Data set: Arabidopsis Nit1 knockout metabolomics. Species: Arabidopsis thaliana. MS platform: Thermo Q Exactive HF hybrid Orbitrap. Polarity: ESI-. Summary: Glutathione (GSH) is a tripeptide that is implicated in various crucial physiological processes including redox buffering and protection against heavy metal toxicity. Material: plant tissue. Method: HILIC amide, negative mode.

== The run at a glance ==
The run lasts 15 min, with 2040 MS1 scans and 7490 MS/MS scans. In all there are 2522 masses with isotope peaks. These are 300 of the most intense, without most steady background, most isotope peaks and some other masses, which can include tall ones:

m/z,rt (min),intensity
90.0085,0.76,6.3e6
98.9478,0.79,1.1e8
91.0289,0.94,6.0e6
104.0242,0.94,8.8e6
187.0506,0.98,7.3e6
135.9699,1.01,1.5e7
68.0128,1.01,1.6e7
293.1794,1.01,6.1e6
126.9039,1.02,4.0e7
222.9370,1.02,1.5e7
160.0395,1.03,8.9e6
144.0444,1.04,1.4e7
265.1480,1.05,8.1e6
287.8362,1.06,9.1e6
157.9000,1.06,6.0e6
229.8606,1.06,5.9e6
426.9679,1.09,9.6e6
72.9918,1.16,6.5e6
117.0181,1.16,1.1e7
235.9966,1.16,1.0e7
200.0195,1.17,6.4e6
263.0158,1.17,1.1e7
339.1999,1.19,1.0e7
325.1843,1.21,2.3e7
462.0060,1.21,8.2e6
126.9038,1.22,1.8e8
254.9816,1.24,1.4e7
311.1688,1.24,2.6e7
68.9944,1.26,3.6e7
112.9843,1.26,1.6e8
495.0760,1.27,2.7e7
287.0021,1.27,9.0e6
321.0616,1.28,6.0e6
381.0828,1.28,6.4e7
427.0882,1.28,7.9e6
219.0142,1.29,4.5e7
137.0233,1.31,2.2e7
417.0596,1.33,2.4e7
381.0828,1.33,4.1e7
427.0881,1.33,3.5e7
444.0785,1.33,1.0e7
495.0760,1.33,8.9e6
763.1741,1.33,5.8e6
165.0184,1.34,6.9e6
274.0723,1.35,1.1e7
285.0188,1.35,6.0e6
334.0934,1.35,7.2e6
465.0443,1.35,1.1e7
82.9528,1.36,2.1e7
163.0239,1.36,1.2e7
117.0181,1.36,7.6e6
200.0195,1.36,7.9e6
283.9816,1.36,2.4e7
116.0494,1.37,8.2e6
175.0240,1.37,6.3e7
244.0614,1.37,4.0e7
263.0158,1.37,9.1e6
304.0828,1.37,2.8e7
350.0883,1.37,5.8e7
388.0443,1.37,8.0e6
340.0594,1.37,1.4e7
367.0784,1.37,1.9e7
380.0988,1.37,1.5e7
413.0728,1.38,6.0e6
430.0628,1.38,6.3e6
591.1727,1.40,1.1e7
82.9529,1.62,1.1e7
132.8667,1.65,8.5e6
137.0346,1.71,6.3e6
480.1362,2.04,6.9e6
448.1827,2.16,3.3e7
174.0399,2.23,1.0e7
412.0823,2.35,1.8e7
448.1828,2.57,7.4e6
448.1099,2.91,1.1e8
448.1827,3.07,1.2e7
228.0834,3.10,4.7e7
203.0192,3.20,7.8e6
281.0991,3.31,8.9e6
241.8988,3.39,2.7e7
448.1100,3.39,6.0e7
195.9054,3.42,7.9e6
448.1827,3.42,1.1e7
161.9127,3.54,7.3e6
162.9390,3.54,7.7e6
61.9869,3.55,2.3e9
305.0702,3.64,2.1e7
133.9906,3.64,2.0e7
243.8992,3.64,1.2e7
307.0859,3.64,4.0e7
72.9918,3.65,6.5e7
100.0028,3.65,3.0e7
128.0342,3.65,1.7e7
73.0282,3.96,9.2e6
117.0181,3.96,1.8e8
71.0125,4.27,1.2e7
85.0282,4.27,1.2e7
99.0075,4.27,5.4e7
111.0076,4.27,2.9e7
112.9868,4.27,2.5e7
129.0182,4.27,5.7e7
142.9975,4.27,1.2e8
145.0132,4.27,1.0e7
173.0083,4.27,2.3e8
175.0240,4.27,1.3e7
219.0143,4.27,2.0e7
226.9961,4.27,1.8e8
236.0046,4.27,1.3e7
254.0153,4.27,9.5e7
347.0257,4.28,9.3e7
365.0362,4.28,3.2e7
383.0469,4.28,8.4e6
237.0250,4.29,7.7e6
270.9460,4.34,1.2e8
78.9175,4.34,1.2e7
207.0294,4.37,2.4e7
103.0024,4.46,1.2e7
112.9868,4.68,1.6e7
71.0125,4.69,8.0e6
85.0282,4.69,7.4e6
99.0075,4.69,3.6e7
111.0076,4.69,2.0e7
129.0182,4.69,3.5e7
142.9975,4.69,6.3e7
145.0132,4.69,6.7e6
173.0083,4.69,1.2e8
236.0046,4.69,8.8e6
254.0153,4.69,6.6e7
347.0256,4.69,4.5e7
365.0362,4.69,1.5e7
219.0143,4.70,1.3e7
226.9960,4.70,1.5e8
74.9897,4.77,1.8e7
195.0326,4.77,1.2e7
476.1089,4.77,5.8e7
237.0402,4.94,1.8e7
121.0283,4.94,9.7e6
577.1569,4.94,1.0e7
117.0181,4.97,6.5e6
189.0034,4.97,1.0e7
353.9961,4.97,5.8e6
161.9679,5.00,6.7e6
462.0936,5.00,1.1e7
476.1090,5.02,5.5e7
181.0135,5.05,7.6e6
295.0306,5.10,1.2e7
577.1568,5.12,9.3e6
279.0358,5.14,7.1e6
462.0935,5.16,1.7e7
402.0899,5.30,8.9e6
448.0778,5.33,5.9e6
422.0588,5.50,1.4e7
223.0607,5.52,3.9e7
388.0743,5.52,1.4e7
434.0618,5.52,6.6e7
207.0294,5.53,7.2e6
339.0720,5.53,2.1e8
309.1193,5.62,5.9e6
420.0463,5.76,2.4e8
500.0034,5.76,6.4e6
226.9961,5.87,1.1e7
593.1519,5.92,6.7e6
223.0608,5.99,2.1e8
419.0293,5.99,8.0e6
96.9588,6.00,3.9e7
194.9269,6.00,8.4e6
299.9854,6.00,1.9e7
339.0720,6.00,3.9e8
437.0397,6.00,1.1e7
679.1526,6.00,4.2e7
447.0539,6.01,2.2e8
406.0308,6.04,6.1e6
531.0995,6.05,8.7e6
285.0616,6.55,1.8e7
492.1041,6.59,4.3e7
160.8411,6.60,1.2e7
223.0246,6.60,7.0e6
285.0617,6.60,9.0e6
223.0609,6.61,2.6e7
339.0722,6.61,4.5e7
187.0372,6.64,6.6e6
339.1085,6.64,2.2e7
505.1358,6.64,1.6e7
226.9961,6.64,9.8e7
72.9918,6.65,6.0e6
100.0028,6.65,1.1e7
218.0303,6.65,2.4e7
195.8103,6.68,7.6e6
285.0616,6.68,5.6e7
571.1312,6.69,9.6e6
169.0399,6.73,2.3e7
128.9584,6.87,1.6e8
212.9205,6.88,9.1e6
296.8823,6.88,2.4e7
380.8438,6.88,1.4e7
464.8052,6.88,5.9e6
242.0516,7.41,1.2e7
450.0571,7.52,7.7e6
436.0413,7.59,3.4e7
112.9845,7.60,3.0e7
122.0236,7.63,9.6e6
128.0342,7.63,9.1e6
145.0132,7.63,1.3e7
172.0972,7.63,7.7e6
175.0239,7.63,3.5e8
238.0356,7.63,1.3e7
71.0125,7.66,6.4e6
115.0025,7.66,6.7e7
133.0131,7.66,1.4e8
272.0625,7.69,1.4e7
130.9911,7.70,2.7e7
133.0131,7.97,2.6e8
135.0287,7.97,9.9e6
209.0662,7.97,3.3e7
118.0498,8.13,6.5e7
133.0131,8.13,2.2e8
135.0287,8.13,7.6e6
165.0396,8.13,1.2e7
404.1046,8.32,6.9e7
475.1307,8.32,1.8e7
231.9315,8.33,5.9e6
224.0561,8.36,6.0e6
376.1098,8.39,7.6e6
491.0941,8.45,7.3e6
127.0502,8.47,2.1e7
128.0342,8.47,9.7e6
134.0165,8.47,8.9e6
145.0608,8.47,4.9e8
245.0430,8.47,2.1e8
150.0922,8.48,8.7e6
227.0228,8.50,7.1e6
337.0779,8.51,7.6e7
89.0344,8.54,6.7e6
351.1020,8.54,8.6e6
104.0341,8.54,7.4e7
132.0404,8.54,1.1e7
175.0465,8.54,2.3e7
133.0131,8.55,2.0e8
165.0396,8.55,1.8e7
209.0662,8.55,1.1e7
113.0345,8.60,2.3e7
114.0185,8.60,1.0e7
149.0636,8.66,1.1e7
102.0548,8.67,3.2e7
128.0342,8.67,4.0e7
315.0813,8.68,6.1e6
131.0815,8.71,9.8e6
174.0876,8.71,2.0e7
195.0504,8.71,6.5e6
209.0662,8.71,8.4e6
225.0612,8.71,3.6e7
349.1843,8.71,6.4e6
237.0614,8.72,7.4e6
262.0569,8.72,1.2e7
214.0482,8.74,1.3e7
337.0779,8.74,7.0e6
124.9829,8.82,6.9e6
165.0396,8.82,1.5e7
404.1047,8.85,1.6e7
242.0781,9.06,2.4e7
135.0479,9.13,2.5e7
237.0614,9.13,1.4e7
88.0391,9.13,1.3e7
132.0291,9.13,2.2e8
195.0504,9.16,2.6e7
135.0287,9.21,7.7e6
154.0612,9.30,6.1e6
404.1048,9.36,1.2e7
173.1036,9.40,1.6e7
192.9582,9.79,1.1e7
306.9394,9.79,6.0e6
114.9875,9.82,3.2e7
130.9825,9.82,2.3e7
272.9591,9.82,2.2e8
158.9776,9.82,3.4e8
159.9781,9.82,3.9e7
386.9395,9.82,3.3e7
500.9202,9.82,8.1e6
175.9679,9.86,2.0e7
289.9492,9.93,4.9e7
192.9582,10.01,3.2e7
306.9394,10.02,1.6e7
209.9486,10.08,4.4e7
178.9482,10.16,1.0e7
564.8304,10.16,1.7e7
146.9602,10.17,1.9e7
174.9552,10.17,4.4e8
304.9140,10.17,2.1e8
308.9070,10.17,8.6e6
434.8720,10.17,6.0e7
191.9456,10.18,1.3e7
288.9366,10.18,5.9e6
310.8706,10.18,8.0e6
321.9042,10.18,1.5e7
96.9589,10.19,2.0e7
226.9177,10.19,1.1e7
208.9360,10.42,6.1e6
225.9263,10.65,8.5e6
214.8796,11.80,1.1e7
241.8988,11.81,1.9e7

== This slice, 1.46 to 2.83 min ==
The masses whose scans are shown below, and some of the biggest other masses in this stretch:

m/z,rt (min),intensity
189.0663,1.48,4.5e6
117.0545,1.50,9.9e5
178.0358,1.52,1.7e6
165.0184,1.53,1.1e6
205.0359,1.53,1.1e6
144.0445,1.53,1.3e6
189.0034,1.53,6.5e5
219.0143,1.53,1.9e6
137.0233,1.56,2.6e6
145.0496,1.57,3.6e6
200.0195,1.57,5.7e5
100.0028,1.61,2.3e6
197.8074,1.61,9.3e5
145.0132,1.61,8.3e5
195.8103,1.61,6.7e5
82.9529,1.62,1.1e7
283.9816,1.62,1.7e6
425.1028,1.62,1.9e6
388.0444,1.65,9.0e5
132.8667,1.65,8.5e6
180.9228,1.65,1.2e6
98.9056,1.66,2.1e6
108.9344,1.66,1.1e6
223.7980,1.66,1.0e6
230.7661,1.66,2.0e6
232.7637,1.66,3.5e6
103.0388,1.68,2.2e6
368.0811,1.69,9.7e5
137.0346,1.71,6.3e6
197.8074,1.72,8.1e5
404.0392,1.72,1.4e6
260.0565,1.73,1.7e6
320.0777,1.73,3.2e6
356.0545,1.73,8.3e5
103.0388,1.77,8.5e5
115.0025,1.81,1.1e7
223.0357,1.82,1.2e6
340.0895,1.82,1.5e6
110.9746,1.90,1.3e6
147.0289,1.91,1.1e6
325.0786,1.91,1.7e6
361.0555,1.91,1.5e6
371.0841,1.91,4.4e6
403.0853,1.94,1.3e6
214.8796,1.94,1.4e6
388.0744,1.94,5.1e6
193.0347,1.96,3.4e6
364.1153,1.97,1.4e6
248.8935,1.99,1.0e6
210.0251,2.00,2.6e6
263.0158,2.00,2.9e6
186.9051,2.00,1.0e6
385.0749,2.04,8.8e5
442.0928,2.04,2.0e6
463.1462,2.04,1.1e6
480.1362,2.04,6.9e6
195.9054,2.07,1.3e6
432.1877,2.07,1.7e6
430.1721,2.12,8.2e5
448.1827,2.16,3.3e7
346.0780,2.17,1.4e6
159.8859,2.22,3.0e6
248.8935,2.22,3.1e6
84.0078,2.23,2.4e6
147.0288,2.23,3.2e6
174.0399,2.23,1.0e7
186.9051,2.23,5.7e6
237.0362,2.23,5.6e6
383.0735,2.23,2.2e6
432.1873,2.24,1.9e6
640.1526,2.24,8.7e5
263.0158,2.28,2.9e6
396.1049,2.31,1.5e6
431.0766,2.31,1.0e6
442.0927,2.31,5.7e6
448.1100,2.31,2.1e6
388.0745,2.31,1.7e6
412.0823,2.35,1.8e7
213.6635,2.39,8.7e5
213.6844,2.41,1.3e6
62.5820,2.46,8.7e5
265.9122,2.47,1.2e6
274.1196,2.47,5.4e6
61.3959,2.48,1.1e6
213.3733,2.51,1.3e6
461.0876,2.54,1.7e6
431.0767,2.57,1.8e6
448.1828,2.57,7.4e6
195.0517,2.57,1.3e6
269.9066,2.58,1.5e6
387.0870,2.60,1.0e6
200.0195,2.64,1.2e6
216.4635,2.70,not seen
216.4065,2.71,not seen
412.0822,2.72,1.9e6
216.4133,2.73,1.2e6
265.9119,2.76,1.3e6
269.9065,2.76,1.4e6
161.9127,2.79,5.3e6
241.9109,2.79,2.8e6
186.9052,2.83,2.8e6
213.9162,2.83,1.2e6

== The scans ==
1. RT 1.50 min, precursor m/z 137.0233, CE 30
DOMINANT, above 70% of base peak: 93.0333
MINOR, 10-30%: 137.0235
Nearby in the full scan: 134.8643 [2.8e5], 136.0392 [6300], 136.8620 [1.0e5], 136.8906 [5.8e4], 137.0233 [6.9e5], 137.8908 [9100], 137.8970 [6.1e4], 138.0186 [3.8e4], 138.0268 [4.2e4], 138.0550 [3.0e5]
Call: Likely formula C7H6O3 ([M-H]-, ion C7H5O3-).
Ranked candidates for C7H6O3 [M-H]-: Salicylic acid, O=C(O)c1ccccc1O (0.28); 4-Hydroxybenzoic acid, O=C(O)c1ccc(O)cc1 (0.15); O=C(O)C1=CC(=CO)C=C1 (0.09); 3-hydroxybenzoic acid, O=C(O)c1cccc(O)c1 (0.09); something else (0.39)
Peak formulas, by exact mass: 93.0333 C6H5O-; 137.0235 C7H5O3- (precursor)

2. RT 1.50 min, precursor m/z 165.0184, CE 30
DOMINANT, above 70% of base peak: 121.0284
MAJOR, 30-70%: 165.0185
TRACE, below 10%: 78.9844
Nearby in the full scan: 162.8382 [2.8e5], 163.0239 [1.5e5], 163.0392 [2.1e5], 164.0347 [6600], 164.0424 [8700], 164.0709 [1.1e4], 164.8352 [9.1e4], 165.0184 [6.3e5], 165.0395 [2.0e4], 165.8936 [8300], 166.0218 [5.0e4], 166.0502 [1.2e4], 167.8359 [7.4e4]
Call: Likely formula C8H6O4 ([M-H]-, ion C8H5O4-). This scan alone may not settle the call.
Peak formulas, by exact mass: 121.0284 C7H5O2-; 165.0185 C8H5O4- (precursor)

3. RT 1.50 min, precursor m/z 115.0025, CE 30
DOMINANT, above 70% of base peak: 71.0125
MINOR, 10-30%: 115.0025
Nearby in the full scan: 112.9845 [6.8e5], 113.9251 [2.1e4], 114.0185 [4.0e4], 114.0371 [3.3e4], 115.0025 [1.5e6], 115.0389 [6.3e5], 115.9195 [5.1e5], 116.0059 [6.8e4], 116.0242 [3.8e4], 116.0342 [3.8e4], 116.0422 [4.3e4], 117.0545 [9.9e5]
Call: Mass differences fit CO2 to 71.0125. By mass alone: 71.0125 C3H3O2-. No confident formula. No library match.

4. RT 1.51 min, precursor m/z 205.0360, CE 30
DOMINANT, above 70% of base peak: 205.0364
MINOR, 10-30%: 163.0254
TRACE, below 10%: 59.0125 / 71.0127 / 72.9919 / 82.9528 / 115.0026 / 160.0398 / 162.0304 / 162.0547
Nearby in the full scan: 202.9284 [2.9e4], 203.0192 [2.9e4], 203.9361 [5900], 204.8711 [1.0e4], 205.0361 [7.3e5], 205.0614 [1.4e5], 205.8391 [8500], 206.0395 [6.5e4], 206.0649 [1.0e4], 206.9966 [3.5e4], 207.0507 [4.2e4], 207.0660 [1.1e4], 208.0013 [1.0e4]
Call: By mass alone: 115.0026 C4H3O4-, 72.9919 C2HO3-, 71.0127 C3H3O2-, 59.0125 C2H3O2-. No confident formula. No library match.

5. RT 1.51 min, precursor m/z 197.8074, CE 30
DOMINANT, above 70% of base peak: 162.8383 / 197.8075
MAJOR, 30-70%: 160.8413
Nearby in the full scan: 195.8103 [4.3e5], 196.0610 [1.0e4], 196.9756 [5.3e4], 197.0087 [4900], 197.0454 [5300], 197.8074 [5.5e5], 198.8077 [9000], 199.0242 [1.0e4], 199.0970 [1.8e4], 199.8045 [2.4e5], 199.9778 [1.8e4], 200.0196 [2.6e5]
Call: Likely inorganic or metal-containing ion. This scan alone may not settle the call.

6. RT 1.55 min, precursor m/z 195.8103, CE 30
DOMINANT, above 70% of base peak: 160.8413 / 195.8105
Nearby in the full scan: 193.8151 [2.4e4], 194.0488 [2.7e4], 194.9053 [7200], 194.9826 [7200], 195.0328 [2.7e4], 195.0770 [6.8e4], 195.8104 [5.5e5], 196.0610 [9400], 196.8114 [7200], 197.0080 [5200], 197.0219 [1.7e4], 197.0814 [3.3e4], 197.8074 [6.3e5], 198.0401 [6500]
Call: Likely inorganic or metal-containing ion. This scan alone may not settle the call.

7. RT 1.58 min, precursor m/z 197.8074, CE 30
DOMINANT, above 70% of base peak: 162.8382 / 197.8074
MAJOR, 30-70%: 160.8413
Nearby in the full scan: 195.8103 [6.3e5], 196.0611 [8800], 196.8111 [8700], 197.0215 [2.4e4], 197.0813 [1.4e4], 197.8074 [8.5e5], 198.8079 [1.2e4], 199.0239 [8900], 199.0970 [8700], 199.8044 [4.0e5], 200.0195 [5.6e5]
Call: Likely inorganic or metal-containing ion. This scan alone may not settle the call.

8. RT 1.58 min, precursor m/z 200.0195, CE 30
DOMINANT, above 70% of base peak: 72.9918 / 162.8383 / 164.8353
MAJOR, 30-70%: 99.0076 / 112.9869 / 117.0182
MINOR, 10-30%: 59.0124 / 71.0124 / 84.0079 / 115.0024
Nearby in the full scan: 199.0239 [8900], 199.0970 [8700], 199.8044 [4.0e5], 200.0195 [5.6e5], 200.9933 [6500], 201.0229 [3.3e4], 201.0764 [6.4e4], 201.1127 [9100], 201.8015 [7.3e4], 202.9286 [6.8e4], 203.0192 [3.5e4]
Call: By mass alone: 115.0024 C4H3O4-, 99.0076 C4H3O3-, 84.0079 C3H2NO2-, 72.9918 C2HO3-, 71.0124 C3H3O2-, 59.0124 C2H3O2-. No confident formula. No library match.

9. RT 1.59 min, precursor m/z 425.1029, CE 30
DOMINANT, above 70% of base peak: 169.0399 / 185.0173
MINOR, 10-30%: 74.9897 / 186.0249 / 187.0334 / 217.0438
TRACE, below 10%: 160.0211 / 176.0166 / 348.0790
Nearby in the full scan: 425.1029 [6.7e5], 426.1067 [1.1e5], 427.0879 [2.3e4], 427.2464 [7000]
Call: Tentative formulas, best first: C18H21N2O8S- 0.55. Top candidate: [M-H]- of C18H22N2O8S. Under C18H21N2O8S-: fragments: 217.0438 C7H9N2O6-, 187.0334 C6H7N2O5-, 186.0249 C3H8NO8-, 176.0166 C9H6NOS-, 160.0211 C9H6NS-, 74.9897 C2H3OS-. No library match.

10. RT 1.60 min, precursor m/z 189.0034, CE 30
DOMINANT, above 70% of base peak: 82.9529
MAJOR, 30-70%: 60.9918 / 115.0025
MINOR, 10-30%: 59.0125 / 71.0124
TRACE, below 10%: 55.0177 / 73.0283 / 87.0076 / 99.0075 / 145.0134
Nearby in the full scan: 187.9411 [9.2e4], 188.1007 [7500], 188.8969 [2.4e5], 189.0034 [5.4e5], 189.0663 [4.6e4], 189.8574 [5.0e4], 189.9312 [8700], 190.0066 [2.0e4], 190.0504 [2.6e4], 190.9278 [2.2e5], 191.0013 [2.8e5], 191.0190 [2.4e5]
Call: Composition C6H5O7-; not identified further.
Peak formulas, by exact mass: 55.0177 C3H3O-; 59.0125 C2H3O2-; 60.9918 CHO3-; 71.0124 C3H3O2-; 73.0283 C3H5O2-; 87.0076 C3H3O3-; 99.0075 C4H3O3-; 115.0025 C4H3O4-; 145.0134 C5H5O5-

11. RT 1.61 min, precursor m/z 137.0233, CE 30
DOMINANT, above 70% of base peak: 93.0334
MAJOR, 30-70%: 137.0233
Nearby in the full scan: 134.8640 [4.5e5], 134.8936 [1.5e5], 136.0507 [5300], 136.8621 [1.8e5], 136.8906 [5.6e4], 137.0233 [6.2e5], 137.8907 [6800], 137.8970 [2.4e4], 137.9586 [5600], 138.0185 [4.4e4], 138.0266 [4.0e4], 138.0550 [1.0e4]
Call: Likely formula C7H6O3 ([M-H]-, ion C7H5O3-). This scan alone may not settle the call.
Ranked candidates for C7H6O3 [M-H]-: Salicylic acid, O=C(O)c1ccccc1O (0.23); 4-Hydroxybenzoic acid, O=C(O)c1ccc(O)cc1 (0.12); O=C(O)C1=CC(=CO)C=C1 (0.07); 3-hydroxybenzoic acid, O=C(O)c1cccc(O)c1 (0.07); something else (0.51)
Peak formulas, by exact mass: 93.0334 C6H5O-; 137.0233 C7H5O3- (precursor)

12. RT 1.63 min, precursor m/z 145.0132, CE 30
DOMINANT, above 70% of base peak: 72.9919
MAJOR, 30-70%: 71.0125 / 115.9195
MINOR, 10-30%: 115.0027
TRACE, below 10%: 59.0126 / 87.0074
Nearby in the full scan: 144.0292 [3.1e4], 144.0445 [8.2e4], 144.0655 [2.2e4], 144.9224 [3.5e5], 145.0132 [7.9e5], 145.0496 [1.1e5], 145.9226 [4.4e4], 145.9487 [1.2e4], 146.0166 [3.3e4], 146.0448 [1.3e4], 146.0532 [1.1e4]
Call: Best ion formula, uncertain: C5H5O5-.
Peak formulas, by exact mass: 59.0126 C2H3O2-; 71.0125 C3H3O2-; 72.9919 C2HO3-; 87.0074 C3H3O3-; 115.0027 C4H3O4-

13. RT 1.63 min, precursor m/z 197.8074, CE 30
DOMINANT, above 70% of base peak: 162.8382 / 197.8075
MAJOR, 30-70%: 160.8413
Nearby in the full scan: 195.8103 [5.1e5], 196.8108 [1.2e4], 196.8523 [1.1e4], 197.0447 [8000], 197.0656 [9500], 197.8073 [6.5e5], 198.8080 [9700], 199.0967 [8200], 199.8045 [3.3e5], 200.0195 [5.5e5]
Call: Likely inorganic or metal-containing ion.

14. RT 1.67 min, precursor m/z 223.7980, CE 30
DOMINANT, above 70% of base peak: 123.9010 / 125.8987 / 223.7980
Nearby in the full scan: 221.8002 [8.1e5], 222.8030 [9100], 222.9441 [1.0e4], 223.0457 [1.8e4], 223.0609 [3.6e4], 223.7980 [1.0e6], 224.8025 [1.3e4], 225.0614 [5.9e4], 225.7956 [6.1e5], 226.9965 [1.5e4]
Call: Likely inorganic or metal-containing ion.

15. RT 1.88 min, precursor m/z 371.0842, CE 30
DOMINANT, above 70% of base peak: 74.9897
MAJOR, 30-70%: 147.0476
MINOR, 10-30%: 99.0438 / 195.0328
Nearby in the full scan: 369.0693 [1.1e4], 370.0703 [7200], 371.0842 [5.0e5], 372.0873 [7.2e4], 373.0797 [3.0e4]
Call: Best ion formula, uncertain: C13H23O8S2-.
Peak formulas, by exact mass: 74.9897 C2H3OS-; 99.0438 C5H7O2-; 147.0476 C6H11O2S-; 195.0328 C6H11O5S-

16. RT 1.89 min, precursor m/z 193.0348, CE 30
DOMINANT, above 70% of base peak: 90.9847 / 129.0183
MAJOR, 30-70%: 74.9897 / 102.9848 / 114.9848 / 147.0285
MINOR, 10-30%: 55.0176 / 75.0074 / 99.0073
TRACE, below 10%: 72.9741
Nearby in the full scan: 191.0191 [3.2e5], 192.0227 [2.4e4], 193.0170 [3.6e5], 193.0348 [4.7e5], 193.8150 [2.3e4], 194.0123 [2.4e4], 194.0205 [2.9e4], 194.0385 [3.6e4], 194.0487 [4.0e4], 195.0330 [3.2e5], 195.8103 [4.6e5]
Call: Composition C6H9O7-; not identified further. Much of the strong signal is not assigned to this ion.

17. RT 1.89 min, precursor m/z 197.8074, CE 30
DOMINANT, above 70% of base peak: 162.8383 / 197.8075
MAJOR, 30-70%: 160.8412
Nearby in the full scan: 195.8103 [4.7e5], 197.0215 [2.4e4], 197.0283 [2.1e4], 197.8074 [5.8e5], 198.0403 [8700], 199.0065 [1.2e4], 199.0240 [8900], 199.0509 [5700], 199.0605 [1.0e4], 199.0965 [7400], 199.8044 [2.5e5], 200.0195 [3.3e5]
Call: Likely inorganic or metal-containing ion. This scan alone may not settle the call.

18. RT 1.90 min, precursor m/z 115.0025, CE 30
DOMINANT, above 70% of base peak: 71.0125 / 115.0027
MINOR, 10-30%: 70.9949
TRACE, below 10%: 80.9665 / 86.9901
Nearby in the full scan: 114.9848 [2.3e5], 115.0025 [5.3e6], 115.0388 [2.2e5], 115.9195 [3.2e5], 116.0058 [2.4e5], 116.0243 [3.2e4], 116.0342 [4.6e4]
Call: Likely formula C4H4O4 ([M-H]-, ion C4H3O4-).
Ranked candidates for C4H4O4 [M-H]-: Fumaric acid, O=C(O)C=CC(=O)O (0.10); something else (0.90)
Peak formulas, by exact mass: 71.0125 C3H3O2-; 115.0027 C4H3O4- (precursor)

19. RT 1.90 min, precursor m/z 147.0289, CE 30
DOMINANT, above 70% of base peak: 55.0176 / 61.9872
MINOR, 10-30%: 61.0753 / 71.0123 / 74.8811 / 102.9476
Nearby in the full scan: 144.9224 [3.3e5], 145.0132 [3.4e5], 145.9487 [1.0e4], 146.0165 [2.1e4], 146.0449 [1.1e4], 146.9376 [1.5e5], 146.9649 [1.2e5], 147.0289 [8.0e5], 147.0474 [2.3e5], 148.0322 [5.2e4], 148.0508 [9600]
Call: Likely inorganic or metal-containing ion.

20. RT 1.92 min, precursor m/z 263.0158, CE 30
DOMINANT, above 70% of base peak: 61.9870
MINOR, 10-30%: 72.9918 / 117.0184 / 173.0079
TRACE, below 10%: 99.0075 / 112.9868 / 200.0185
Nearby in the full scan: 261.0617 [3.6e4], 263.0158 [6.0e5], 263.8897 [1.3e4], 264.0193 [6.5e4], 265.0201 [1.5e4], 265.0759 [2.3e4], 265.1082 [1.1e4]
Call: Best ion formula, uncertain: C7H7N2O9-.
Peak formulas, by exact mass: 72.9918 C2HO3-; 99.0075 C4H3O3-; 112.9868 C4HO4-; 117.0184 C4H5O4-; 173.0079 C6H5O6-

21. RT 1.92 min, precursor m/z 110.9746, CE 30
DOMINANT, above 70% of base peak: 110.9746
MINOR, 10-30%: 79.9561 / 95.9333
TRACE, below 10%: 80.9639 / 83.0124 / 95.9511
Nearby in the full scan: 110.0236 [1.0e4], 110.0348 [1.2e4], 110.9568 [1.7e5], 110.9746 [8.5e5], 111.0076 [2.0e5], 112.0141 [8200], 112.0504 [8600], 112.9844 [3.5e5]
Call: Likely inorganic or metal-containing ion.

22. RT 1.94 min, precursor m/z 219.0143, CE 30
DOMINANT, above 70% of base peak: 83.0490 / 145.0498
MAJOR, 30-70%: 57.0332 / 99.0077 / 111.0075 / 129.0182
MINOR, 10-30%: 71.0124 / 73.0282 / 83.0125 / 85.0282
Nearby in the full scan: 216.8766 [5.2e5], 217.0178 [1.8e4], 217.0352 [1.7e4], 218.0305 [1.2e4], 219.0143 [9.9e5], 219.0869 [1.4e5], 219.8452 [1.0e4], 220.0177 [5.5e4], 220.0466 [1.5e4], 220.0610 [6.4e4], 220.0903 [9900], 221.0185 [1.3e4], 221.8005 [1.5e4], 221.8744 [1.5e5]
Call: Best ion formula, uncertain: C7H7O8-.
Peak formulas, by exact mass: 57.0332 C3H5O-; 71.0124 C3H3O2-; 73.0282 C3H5O2-; 83.0125 C4H3O2-; 85.0282 C4H5O2-; 99.0077 C4H3O3-; 111.0075 C5H3O3-; 129.0182 C5H5O4-

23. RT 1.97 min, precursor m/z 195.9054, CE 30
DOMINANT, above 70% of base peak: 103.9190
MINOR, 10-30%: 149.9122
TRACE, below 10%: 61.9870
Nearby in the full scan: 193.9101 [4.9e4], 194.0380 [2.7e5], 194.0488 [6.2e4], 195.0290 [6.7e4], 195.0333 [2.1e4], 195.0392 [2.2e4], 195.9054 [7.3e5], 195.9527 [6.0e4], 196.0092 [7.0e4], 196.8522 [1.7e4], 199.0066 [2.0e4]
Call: Likely inorganic or metal-containing ion.

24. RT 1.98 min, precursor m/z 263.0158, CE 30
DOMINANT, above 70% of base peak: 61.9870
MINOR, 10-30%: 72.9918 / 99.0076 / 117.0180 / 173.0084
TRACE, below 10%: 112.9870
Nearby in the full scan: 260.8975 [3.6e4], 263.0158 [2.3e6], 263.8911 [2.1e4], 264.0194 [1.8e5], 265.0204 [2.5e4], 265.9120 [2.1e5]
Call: Best ion formula, uncertain: C7H7N2O9-.
Peak formulas, by exact mass: 72.9918 C2HO3-; 99.0076 C4H3O3-; 112.9870 C4HO4-; 117.0180 C4H5O4-; 173.0084 C6H5O6-

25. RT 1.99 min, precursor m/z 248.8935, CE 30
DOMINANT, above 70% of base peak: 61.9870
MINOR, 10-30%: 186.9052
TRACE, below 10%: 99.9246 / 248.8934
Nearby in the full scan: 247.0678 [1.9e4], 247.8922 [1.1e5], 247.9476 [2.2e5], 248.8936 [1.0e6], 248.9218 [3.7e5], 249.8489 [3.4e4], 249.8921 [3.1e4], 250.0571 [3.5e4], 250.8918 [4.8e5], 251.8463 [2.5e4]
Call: Likely inorganic or metal-containing ion.

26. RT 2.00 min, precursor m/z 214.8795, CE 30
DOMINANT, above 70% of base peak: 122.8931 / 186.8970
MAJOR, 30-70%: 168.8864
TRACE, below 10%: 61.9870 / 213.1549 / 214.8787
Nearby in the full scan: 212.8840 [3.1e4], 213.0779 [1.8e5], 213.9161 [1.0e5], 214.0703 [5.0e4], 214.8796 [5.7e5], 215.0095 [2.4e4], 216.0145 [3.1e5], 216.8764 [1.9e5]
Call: Likely inorganic or metal-containing ion.

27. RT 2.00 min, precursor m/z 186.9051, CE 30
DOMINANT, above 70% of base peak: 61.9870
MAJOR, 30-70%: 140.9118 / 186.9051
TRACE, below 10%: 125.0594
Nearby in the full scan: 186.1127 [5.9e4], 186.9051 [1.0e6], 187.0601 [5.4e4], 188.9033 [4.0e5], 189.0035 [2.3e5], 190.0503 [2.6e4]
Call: Likely inorganic or metal-containing ion.

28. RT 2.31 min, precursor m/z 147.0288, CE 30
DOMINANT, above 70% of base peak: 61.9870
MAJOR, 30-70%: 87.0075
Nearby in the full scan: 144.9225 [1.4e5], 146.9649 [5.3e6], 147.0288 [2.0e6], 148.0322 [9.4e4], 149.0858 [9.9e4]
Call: Best ion formula, uncertain: C5H7O5-. This scan alone may not settle the call. Much of the strong signal is not assigned to this ion. The spectrum may be mixed.

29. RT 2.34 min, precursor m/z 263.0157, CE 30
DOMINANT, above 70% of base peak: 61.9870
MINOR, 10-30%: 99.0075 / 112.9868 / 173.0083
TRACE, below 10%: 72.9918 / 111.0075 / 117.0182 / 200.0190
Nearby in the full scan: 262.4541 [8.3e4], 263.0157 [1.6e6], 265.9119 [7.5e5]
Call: Best ion formula, uncertain: C7H7N2O9-.
Peak formulas, by exact mass: 72.9918 C2HO3-; 99.0075 C4H3O3-; 111.0075 C5H3O3-; 112.9868 C4HO4-; 117.0182 C4H5O4-; 173.0083 C6H5O6-

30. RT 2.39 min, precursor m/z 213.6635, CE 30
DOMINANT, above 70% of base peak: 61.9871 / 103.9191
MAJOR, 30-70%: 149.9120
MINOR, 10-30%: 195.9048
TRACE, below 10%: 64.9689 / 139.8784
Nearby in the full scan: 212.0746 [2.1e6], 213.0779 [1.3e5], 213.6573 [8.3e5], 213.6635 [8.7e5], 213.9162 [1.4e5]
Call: Likely inorganic or metal-containing ion. The spectrum may be mixed.

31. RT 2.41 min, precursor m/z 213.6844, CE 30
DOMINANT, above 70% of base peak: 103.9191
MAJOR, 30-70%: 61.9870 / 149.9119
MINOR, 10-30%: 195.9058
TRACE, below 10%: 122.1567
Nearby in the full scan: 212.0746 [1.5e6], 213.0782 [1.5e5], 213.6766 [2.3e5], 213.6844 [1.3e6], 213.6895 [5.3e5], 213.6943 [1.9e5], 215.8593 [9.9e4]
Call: Likely inorganic or metal-containing ion.

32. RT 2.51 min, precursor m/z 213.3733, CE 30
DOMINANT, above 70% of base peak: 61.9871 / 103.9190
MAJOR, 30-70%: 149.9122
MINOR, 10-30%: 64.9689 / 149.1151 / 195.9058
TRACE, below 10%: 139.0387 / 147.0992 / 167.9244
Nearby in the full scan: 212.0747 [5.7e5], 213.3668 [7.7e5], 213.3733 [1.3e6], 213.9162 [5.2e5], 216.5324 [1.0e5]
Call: Likely inorganic or metal-containing ion.

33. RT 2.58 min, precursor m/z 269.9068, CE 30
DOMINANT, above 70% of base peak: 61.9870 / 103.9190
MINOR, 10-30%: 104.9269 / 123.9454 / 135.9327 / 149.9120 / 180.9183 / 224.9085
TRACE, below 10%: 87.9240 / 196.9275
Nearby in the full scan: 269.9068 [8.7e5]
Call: Likely inorganic or metal-containing ion.

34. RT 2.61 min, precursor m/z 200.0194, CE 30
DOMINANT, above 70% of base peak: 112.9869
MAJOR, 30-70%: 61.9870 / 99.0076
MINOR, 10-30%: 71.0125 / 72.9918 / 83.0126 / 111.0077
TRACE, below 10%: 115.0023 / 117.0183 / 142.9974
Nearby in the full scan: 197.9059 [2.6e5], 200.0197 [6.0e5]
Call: Tentative formulas, best first: C7H6NO6- 0.73. Under C7H6NO6-: peaks explained: 142.9974 C5H3O5-, 117.0183 C4H5O4-, 115.0023 C4H3O4-, 112.9869 C4HO4-, 111.0077 C5H3O3-, 99.0076 C4H3O3-, 83.0126 C4H3O2-, 72.9918 C2HO3-, 71.0125 C3H3O2-. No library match.

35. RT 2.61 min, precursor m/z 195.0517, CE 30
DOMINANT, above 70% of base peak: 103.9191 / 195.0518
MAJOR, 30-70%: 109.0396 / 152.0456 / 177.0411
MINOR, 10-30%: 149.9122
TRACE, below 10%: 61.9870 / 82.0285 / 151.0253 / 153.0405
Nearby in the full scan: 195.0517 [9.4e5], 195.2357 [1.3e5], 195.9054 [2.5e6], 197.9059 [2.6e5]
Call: Best ion formula, uncertain: C7H7N4O3-.
Ranked candidates for C7H8N4O3 [M-H]-: CC(=O)C=Nc1c(N)[nH]c(=O)[nH]c1=O (in silico) (0.15); something else (0.85)
Peak formulas, by exact mass: 82.0285 C4H4NO-; 109.0396 C5H5N2O-; 151.0253 C5H3N4O2-; 152.0456 C6H6N3O2-; 153.0405 C5H5N4O2-; 177.0411 C7H5N4O2-; 195.0518 C7H7N4O3- (precursor)

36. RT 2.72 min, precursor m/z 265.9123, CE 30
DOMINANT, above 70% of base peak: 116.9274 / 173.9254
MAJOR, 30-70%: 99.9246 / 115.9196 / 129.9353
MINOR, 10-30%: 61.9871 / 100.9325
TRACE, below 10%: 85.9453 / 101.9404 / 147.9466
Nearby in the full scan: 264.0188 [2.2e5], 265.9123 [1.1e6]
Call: Likely inorganic or metal-containing ion.

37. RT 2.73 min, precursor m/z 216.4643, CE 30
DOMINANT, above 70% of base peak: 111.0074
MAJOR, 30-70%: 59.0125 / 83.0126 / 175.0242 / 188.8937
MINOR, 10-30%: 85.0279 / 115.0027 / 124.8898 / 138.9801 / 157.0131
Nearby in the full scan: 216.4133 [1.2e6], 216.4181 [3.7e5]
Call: No confident formula. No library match.

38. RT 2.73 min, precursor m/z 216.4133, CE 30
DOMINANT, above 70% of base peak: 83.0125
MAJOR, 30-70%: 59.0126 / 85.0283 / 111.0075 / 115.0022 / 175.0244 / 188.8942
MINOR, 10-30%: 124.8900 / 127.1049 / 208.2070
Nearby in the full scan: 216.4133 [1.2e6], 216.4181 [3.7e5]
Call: No confident formula. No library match.

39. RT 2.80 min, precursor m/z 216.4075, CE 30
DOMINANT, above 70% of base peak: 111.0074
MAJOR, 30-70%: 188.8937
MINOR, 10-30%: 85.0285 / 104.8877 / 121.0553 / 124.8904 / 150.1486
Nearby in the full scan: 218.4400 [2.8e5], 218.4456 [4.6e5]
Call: No confident formula. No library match.

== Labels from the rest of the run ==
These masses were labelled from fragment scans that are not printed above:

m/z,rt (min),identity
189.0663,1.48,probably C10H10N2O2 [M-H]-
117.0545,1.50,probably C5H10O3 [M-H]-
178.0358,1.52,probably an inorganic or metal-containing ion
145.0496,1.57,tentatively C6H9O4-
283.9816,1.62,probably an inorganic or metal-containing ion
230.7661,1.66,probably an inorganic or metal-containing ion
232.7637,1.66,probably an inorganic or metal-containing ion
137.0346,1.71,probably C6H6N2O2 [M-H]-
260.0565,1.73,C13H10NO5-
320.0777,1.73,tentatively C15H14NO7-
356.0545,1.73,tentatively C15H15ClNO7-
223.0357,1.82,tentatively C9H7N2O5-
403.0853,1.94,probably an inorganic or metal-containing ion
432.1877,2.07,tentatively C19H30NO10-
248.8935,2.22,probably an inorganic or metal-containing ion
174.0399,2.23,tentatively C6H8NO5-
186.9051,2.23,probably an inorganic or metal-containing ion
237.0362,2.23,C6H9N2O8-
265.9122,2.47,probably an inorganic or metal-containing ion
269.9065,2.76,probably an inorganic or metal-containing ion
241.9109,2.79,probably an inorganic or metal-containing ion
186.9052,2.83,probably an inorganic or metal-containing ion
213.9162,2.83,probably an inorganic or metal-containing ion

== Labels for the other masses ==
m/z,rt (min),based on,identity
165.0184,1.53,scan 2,probably C8H6O4 [M-H]-
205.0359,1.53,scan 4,unassigned
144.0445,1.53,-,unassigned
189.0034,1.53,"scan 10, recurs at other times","C6H5O7- (perhaps background, or a peak's tail)"
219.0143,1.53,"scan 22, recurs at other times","tentatively C7H7O8- (perhaps background, or a peak's tail)"
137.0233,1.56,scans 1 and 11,probably C7H6O3 [M-H]-
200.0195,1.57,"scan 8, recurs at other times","unassigned (perhaps background, or a peak's tail)"
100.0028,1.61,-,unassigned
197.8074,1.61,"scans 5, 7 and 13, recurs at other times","probably an inorganic or metal-containing ion (perhaps background, or a peak's tail)"
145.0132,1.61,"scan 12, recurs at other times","tentatively C5H5O5- (perhaps background, or a peak's tail)"
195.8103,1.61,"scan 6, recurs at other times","probably an inorganic or metal-containing ion (perhaps background, or a peak's tail)"
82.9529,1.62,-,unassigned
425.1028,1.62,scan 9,unassigned
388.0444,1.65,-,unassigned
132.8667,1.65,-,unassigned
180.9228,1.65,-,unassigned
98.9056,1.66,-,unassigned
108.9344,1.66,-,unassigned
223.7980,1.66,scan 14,probably an inorganic or metal-containing ion
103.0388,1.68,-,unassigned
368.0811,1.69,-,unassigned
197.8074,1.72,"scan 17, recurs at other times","probably an inorganic or metal-containing ion (perhaps background, or a peak's tail)"
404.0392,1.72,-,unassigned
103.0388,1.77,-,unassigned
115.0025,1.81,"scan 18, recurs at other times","probably C4H4O4 [M-H]- (perhaps background, or a peak's tail)"
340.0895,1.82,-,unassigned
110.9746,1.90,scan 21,probably an inorganic or metal-containing ion
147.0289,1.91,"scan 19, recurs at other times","probably an inorganic or metal-containing ion (perhaps background, or a peak's tail)"
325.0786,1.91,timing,probably [M-H]- of the molecule that gives 371.0841 (tentatively C12H22O6S2)
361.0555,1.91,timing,probably [M+Cl]- of the molecule that gives 371.0841 (tentatively C12H22O6S2)
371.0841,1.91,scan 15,"tentatively C13H23O8S2-, which with 325.0786 and 361.0555 fits [M+HCOO]- of C12H22O6S2"
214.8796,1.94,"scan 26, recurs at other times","probably an inorganic or metal-containing ion (perhaps background, or a peak's tail)"
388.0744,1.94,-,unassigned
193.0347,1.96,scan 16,probably C6H9O7- (the spectrum may be mixed)
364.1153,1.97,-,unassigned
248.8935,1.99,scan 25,probably an inorganic or metal-containing ion
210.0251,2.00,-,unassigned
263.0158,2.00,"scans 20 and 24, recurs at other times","tentatively C7H7N2O9- (perhaps background, or a peak's tail)"
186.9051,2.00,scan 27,probably an inorganic or metal-containing ion
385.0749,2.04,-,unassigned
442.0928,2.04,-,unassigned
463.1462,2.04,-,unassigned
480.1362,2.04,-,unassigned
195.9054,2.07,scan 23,probably an inorganic or metal-containing ion
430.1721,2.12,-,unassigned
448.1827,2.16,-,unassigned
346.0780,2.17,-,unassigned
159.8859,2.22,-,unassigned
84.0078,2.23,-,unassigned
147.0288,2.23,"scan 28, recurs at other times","tentatively C5H7O5- (the spectrum may be mixed) (perhaps background, or a peak's tail)"
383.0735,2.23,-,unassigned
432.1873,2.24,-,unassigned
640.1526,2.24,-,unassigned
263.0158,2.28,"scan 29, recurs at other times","tentatively C7H7N2O9- (perhaps background, or a peak's tail)"
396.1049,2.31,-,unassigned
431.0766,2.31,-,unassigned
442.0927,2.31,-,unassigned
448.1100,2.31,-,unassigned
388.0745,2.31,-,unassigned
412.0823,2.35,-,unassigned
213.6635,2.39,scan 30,probably an inorganic or metal-containing ion
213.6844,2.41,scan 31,probably an inorganic or metal-containing ion
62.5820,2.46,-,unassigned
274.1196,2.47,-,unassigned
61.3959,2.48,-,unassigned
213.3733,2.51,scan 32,probably an inorganic or metal-containing ion
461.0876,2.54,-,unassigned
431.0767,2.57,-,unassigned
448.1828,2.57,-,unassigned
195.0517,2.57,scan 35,tentatively C7H7N4O3-
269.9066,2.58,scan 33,probably an inorganic or metal-containing ion
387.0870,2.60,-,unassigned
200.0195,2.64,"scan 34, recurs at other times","unassigned (perhaps background, or a peak's tail)"
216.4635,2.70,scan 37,unassigned
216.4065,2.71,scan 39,unassigned
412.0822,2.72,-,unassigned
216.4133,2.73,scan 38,unassigned
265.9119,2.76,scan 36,probably an inorganic or metal-containing ion
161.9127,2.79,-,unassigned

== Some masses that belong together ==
- At 1.91 min, 3 masses probably come from one molecule, C12H22O6S2: 371.0841 [M+HCOO]-, 325.0786 [M-H]- and 361.0555 [M+Cl]-.